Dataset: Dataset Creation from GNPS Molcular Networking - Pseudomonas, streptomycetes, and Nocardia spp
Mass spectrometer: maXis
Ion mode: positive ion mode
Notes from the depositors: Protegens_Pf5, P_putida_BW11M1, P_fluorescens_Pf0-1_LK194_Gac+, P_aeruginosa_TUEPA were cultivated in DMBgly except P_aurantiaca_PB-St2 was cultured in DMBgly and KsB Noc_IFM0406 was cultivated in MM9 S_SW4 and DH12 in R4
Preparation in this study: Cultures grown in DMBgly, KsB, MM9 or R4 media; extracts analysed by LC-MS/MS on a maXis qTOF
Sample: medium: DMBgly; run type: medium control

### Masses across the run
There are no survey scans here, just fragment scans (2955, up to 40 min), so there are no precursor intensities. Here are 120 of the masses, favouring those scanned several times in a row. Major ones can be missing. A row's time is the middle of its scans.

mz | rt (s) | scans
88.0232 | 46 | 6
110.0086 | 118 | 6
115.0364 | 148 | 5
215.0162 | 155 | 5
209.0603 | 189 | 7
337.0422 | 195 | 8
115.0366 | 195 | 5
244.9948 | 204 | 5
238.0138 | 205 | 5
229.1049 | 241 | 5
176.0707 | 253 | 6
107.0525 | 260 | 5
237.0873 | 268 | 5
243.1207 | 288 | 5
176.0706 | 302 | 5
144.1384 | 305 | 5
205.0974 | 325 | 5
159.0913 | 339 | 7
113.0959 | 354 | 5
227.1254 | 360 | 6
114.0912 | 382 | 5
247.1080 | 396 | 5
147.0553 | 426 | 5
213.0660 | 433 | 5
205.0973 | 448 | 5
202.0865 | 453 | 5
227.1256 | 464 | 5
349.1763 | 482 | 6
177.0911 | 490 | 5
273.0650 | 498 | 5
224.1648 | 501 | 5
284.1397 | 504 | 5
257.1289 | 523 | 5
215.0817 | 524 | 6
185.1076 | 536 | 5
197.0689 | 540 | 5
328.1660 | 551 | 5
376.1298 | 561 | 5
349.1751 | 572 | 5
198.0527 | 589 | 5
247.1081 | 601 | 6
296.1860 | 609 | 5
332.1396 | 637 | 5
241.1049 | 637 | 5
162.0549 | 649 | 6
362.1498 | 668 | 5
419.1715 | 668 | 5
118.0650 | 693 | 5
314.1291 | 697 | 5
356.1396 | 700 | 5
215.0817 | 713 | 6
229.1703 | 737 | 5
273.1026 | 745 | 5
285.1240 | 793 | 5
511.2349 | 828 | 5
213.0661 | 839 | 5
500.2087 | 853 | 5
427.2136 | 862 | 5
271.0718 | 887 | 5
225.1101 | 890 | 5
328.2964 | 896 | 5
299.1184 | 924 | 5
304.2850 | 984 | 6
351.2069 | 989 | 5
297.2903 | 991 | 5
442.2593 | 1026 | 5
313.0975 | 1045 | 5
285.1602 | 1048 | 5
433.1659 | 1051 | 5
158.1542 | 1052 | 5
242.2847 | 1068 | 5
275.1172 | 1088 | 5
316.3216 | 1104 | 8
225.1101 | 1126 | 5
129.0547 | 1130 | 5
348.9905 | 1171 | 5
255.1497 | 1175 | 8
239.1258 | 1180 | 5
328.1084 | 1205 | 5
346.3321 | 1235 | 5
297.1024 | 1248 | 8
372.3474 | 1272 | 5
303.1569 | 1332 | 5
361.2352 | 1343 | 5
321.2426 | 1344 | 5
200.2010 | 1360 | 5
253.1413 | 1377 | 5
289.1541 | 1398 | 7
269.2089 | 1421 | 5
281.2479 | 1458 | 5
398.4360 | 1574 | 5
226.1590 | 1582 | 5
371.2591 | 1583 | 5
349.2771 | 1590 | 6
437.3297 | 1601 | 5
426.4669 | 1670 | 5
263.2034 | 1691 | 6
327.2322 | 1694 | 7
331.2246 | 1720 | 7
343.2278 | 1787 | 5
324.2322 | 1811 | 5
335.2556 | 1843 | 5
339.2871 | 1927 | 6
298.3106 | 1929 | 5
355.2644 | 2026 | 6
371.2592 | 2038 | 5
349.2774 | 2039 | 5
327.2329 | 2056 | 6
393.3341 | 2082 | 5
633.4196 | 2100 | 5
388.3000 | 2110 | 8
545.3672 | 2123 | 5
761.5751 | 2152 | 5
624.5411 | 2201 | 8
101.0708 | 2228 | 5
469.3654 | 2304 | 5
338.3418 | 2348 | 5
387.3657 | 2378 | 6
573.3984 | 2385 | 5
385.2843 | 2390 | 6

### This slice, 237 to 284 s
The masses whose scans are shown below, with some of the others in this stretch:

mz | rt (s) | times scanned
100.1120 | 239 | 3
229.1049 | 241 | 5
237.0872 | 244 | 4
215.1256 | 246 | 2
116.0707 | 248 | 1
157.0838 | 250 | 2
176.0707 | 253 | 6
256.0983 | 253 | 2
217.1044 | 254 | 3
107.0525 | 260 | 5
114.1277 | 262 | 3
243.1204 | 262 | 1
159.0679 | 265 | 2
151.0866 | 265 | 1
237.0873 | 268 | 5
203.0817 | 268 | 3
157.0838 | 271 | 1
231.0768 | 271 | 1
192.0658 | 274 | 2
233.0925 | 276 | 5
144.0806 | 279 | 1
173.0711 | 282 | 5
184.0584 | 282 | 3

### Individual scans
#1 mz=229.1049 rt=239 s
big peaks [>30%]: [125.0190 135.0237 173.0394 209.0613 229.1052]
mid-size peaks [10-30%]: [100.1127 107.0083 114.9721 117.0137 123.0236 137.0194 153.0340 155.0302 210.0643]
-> Reads as inorganic or metal-containing ion. A better scan would help confirm this. Estimated probability 0.78.

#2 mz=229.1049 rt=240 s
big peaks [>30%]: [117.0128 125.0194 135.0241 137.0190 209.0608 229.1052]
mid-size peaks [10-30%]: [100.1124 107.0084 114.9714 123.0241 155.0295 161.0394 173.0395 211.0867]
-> Reads as inorganic or metal-containing ion. A better scan would help confirm this. Estimated probability 0.78.

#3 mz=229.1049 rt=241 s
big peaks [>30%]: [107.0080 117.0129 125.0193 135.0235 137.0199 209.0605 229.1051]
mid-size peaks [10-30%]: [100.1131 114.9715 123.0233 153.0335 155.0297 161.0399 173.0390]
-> Reads as inorganic or metal-containing ion. A better scan would help confirm this. Estimated probability 0.78.

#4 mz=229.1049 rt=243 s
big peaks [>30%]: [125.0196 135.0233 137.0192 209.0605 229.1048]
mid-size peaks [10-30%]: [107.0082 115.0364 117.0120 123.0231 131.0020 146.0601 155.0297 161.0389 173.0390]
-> Reads as inorganic or metal-containing ion. A better scan would help confirm this. Estimated probability 0.78.

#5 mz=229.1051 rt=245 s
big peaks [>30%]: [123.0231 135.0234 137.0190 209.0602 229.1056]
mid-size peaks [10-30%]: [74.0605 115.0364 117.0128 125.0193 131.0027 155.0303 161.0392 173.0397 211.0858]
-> Reads as inorganic or metal-containing ion. A better scan would help confirm this. Estimated probability 0.78.

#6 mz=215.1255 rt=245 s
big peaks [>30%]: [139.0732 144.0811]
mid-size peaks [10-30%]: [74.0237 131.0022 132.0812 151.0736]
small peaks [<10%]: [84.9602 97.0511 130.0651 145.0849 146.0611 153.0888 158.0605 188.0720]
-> Ion formula probably C7H15N6O2+. The call may need more than this one scan. Much of the strong signal is not assigned to this ion.

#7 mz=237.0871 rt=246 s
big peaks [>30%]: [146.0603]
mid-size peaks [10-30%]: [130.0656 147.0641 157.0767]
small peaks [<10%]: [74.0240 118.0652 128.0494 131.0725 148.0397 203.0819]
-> Ion C11H13N2O4+, likely [M+H]+ of C11H12N2O4; structure open. Estimated probability 0.93.
Assigned peaks:
  74.0240: C2H4NO2+ (C9H9NO2 lost)
  118.0652: C8H8N+ (C3H5NO4 lost)
  128.0494: C9H6N+ (C2H7NO4 lost)
  130.0656: C9H8N+ (C2H5NO4 lost)
  146.0603: C9H8NO+ (C2H5NO3 lost)
  157.0767: C10H9N2+ (CH4O4 lost)
Ranked candidates for C11H12N2O4 [M+H]+:
  0.15 O=C(O)C1CC2(OO)c3ccccc3NC2N1
  0.11 NC(CC12OOC1Nc1ccccc12)C(=O)O
  0.08 Formylkynurenine, NC(CC(=O)c1ccccc1NC=O)C(=O)O
  0.07 O=C(O)C1CC2c3ccccc3N(O)C2(O)N1
  0.06 2-amino-3-[(3S)-3-hydroperoxyindol-3-yl]propanoic acid, NC(CC1(OO)C=Nc2ccccc21)C(=O)O
  0.53 not listed

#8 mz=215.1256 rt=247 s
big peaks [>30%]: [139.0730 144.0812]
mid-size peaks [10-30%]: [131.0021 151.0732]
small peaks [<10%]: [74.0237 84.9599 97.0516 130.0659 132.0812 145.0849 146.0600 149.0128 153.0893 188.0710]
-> Ion formula probably C7H15N6O2+. The call may need more than this one scan. Much of the strong signal is not assigned to this ion.

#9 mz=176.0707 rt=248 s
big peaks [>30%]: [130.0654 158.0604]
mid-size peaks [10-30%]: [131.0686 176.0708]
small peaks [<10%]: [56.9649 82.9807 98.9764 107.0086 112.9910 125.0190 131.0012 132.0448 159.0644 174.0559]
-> Ion C10H10NO2+, likely [M+H]+ of C10H9NO2; structure open. A better scan would help confirm this. Estimated probability 0.80.
Assigned peaks:
  130.0654: C9H8N+ (CH2O2 lost)
  158.0604: C10H8NO+ (H2O lost)
  176.0708: C10H10NO2+ precursor

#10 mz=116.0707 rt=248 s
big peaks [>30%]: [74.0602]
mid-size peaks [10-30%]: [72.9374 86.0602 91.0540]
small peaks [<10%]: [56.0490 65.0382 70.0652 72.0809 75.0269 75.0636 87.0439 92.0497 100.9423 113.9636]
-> Ion C5H10NO2+, likely [M+H]+ of C5H9NO2; structure open. Estimated probability 0.96.
Assigned peaks:
  56.0490: C3H6N+ (C2H4O2 lost)
  70.0652: C4H8N+ (CH2O2 lost)
  72.0809: C4H10N+ (CO2 lost)
  74.0602: C3H8NO+ (C2H2O lost)
  86.0602: C4H8NO+ (CH2O lost)
  87.0439: C4H7O2+ (CH3N lost)

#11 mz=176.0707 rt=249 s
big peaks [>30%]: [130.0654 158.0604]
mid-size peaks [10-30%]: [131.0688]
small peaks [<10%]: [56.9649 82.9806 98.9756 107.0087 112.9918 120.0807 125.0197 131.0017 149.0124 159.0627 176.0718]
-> The ion is C10H10NO2+. A better scan would help confirm this. Estimated probability 0.98.
Assigned peaks:
  130.0654: C9H8N+ (CH2O2 lost)
  158.0604: C10H8NO+ (H2O lost)
  176.0718: C10H10NO2+ precursor

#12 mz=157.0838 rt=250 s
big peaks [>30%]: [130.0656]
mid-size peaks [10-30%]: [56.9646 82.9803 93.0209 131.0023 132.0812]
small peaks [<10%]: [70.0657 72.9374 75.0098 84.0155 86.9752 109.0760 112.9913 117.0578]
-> Ion formula probably C6H14NaO3+. The call may need more than this one scan. Much of the strong signal is not assigned to this ion.

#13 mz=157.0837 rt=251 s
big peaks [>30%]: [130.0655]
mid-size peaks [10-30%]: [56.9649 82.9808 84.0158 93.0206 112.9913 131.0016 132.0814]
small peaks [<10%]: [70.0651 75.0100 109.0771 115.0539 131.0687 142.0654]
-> No formula scored well. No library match.

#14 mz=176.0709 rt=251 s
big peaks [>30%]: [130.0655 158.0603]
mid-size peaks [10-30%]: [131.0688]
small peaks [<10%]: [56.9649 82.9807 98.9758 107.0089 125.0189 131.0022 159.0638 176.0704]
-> Ion C10H10NO2+, likely [M+H]+ of C10H9NO2; structure open. A better scan would help confirm this. Estimated probability 0.88.
Assigned peaks:
  130.0655: C9H8N+ (CH2O2 lost)
  158.0603: C10H8NO+ (H2O lost)
  176.0704: C10H10NO2+ precursor

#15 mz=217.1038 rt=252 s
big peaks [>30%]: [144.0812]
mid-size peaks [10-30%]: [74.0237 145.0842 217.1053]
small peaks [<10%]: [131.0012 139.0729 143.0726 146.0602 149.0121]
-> No formula scored well. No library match.

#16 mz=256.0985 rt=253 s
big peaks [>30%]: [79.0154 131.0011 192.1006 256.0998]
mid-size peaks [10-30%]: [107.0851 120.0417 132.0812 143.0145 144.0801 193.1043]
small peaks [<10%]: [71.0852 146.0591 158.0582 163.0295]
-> Low-mass fragments fit 132.0812 C9H10N+, 107.0851 C8H11+, 71.0852 C5H11+. No formula scored well. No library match.

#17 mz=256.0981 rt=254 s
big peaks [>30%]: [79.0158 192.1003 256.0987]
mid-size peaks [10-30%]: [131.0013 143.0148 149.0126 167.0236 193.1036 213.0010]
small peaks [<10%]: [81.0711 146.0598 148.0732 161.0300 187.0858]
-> No formula scored well. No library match.

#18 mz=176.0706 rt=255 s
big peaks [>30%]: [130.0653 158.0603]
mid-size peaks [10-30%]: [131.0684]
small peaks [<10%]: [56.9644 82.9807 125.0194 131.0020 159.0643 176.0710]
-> Ion formula probably C10H10NO2+. The call may need more than this one scan. Estimated probability 0.81.
Assigned peaks:
  130.0653: C9H8N+ (CH2O2 lost)
  158.0603: C10H8NO+ (H2O lost)
  176.0710: C10H10NO2+ precursor

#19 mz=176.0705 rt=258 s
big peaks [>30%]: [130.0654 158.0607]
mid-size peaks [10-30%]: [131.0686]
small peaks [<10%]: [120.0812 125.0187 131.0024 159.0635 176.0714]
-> Ion formula probably C10H10NO2+. The call may need more than this one scan. Estimated probability 0.84.
Assigned peaks:
  130.0654: C9H8N+ (CH2O2 lost)
  158.0607: C10H8NO+ (H2O lost)
  176.0714: C10H10NO2+ precursor

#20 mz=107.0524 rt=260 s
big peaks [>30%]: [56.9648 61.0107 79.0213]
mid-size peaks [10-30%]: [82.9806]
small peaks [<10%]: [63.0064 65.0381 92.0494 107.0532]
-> Ion C4H11OS+, likely [M+H]+ of C4H10OS; structure open. Estimated probability 0.95.
Assigned peaks:
  61.0107: C2H5S+ (C2H6O lost)
  79.0213: C2H7OS+ (C2H4 lost)
  107.0532: C4H11OS+ precursor
Ranked candidates for C4H10OS [M+H]+:
  0.21 Diethyl sulfoxide, CCS(=O)CC
  0.79 not listed

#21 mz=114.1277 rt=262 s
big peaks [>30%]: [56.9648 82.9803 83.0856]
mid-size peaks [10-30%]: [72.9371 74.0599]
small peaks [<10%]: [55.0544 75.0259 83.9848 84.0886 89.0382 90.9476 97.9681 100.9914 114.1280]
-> The ion is C7H16N+. Much of the strong signal is not assigned to this ion.

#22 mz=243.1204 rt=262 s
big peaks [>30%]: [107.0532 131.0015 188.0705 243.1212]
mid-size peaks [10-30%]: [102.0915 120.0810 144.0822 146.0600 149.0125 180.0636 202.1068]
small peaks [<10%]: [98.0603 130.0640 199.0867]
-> Low-mass fragments fit 120.0810 C8H10N+, 102.0915 C5H12NO+, 98.0603 C5H8NO+. No formula scored well. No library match.

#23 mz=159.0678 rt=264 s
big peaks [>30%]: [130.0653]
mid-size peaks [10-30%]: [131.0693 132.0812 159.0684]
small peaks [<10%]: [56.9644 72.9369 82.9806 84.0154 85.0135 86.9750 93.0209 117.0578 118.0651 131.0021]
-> Low-mass fragments fit 130.0653 C9H8N+. No formula scored well. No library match.

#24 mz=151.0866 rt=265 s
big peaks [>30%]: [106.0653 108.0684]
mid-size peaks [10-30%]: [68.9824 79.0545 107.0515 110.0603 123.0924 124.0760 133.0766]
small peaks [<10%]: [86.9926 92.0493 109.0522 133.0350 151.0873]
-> Ion C8H11N2O+, likely [M+H]+ of C8H10N2O; structure open. Estimated probability 0.94.
Assigned peaks:
  79.0545: C6H7+ (C2H4N2O lost)
  92.0493: C6H6N+ (C2H5NO lost)
  106.0653: C7H8N+ (CH3NO lost)
  108.0684: C6H8N2+•
  110.0603: C6H8NO+ (C2H3N lost)
  123.0924: C7H11N2+ (CO lost)
  124.0760: C7H10NO+ (HCN lost)
  133.0766: C8H9N2+ (H2O lost)
  151.0873: C8H11N2O+ precursor

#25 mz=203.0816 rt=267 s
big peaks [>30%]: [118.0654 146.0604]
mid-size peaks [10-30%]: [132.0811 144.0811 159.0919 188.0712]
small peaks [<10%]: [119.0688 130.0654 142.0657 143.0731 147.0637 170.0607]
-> The ion is C11H11N2O2+. Estimated probability 1.00.
Assigned peaks:
  118.0654: C8H8N+ (C3H3NO2 lost)
  130.0654: C9H8N+ (C2H3NO2 lost)
  132.0811: C9H10N+ (C2HNO2 lost)
  142.0657: C10H8N+ (CH3NO2 lost)
  144.0811: C10H10N+ (CHNO2 lost)
  146.0604: C9H8NO+ (C2H3NO lost)
  159.0919: C10H11N2+ (CO2 lost)

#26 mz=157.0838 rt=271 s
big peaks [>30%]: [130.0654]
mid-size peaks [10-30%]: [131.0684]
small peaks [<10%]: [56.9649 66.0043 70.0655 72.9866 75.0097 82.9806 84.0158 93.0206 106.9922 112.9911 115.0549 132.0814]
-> No formula scored well. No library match.

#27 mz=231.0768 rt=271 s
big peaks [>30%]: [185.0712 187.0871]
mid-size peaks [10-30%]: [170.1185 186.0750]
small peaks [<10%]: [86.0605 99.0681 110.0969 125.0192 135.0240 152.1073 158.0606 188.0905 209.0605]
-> Ion C12H11N2O3+, likely [M+H]+ of C12H10N2O3; structure open. Estimated probability 0.84.
Assigned peaks:
  158.0606: C10H8NO+ (C2H3NO2 lost)
  185.0712: C11H9N2O+ (CH2O2 lost)
  187.0871: C11H11N2O+ (CO2 lost)

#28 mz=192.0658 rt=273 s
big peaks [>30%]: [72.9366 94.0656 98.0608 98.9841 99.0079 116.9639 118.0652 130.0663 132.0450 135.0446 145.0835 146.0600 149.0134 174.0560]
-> Ion C10H10NO3+, likely [M+H]+ of C10H9NO3; structure open.

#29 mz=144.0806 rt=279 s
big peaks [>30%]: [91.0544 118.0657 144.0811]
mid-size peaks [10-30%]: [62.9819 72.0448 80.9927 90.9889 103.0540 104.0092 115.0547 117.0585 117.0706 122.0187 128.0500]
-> The ion is C10H10N+. Estimated probability 1.00.
Assigned peaks:
  91.0544: C7H7+ (C3H3N lost)
  103.0540: C8H7+ (C2H3N lost)
  115.0547: C9H7+ (CH3N lost)
  117.0585: C8H7N+•
  117.0706: C9H9+ (HCN lost)
  118.0657: C8H8N+ (C2H2 lost)
  128.0500: C9H6N+ (CH4 lost)
  144.0811: C10H10N+ precursor

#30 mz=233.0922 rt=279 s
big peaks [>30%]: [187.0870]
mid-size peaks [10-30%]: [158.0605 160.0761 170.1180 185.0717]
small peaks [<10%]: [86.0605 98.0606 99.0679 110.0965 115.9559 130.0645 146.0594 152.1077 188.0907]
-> Ion C12H13N2O3+, likely [M+H]+ of C12H12N2O3; structure open. Estimated probability 0.98. Likely class: Carboxylic acids and derivatives.
Assigned peaks:
  86.0605: C4H8NO+ (C8H5NO2 lost)
  98.0606: C5H8NO+ (C7H5NO2 lost)
  130.0645: C9H8N+ (C3H5NO3 lost)
  158.0605: C10H8NO+ (C2H5NO2 lost)
  160.0761: C10H10NO+ (C2H3NO2 lost)
  185.0717: C11H9N2O+ (CH4O2 lost)
  187.0870: C11H11N2O+ (CH2O2 lost)
Ranked candidates for C12H12N2O3 [M+H]+:
  0.13 2-oxospiro[1H-indole-3,4'-pyrrolidine]-2'-carboxylic acid, O=C(O)C1CC2(CN1)C(=O)Nc1ccccc12
  0.03 O=C1NCCC2c3c(cccc31)NC2C(=O)O
  0.84 not listed

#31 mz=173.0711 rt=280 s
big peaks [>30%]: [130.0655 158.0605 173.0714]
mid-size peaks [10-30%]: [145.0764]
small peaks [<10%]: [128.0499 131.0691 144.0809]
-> The ion is C10H9N2O+. Estimated probability 1.00.
Assigned peaks:
  130.0655: C9H8N+ (HNCO lost)
  145.0764: C9H9N2+ (CO lost)
  173.0714: C10H9N2O+ precursor

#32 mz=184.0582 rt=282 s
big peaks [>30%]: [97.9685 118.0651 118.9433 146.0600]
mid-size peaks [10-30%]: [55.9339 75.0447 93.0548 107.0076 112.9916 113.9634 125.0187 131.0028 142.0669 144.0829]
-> Low-mass fragments fit 93.0548 C3H9O3+, 75.0447 C3H7O2+. No formula scored well. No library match.

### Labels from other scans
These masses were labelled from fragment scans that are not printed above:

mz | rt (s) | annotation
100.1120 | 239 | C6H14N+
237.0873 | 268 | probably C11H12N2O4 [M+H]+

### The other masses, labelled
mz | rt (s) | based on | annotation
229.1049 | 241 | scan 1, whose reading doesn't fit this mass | unknown
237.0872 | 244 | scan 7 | probably C11H12N2O4 [M+H]+
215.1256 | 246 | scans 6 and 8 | tentatively C7H15N6O2+ (the spectrum may be mixed)
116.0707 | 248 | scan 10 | probably C5H9NO2 [M+H]+
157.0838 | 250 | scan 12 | tentatively C6H14NaO3+ (the spectrum may be mixed)
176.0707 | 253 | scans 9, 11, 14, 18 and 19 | probably C10H9NO2 [M+H]+
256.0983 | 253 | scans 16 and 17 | unknown
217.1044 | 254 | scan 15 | unknown
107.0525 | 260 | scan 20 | probably C4H10OS [M+H]+
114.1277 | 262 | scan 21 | probably C7H16N+ (the spectrum may be mixed)
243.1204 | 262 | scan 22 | unknown
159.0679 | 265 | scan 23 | unknown
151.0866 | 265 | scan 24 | probably C8H10N2O [M+H]+
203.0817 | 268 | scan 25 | C11H11N2O2+
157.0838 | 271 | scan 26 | unknown
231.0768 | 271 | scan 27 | probably C12H10N2O3 [M+H]+
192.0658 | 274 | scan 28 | probably C10H9NO3 [M+H]+
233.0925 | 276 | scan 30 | probably C12H12N2O3 [M+H]+
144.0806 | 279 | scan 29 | C10H10N+
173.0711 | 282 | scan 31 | C10H9N2O+
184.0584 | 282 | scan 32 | unknown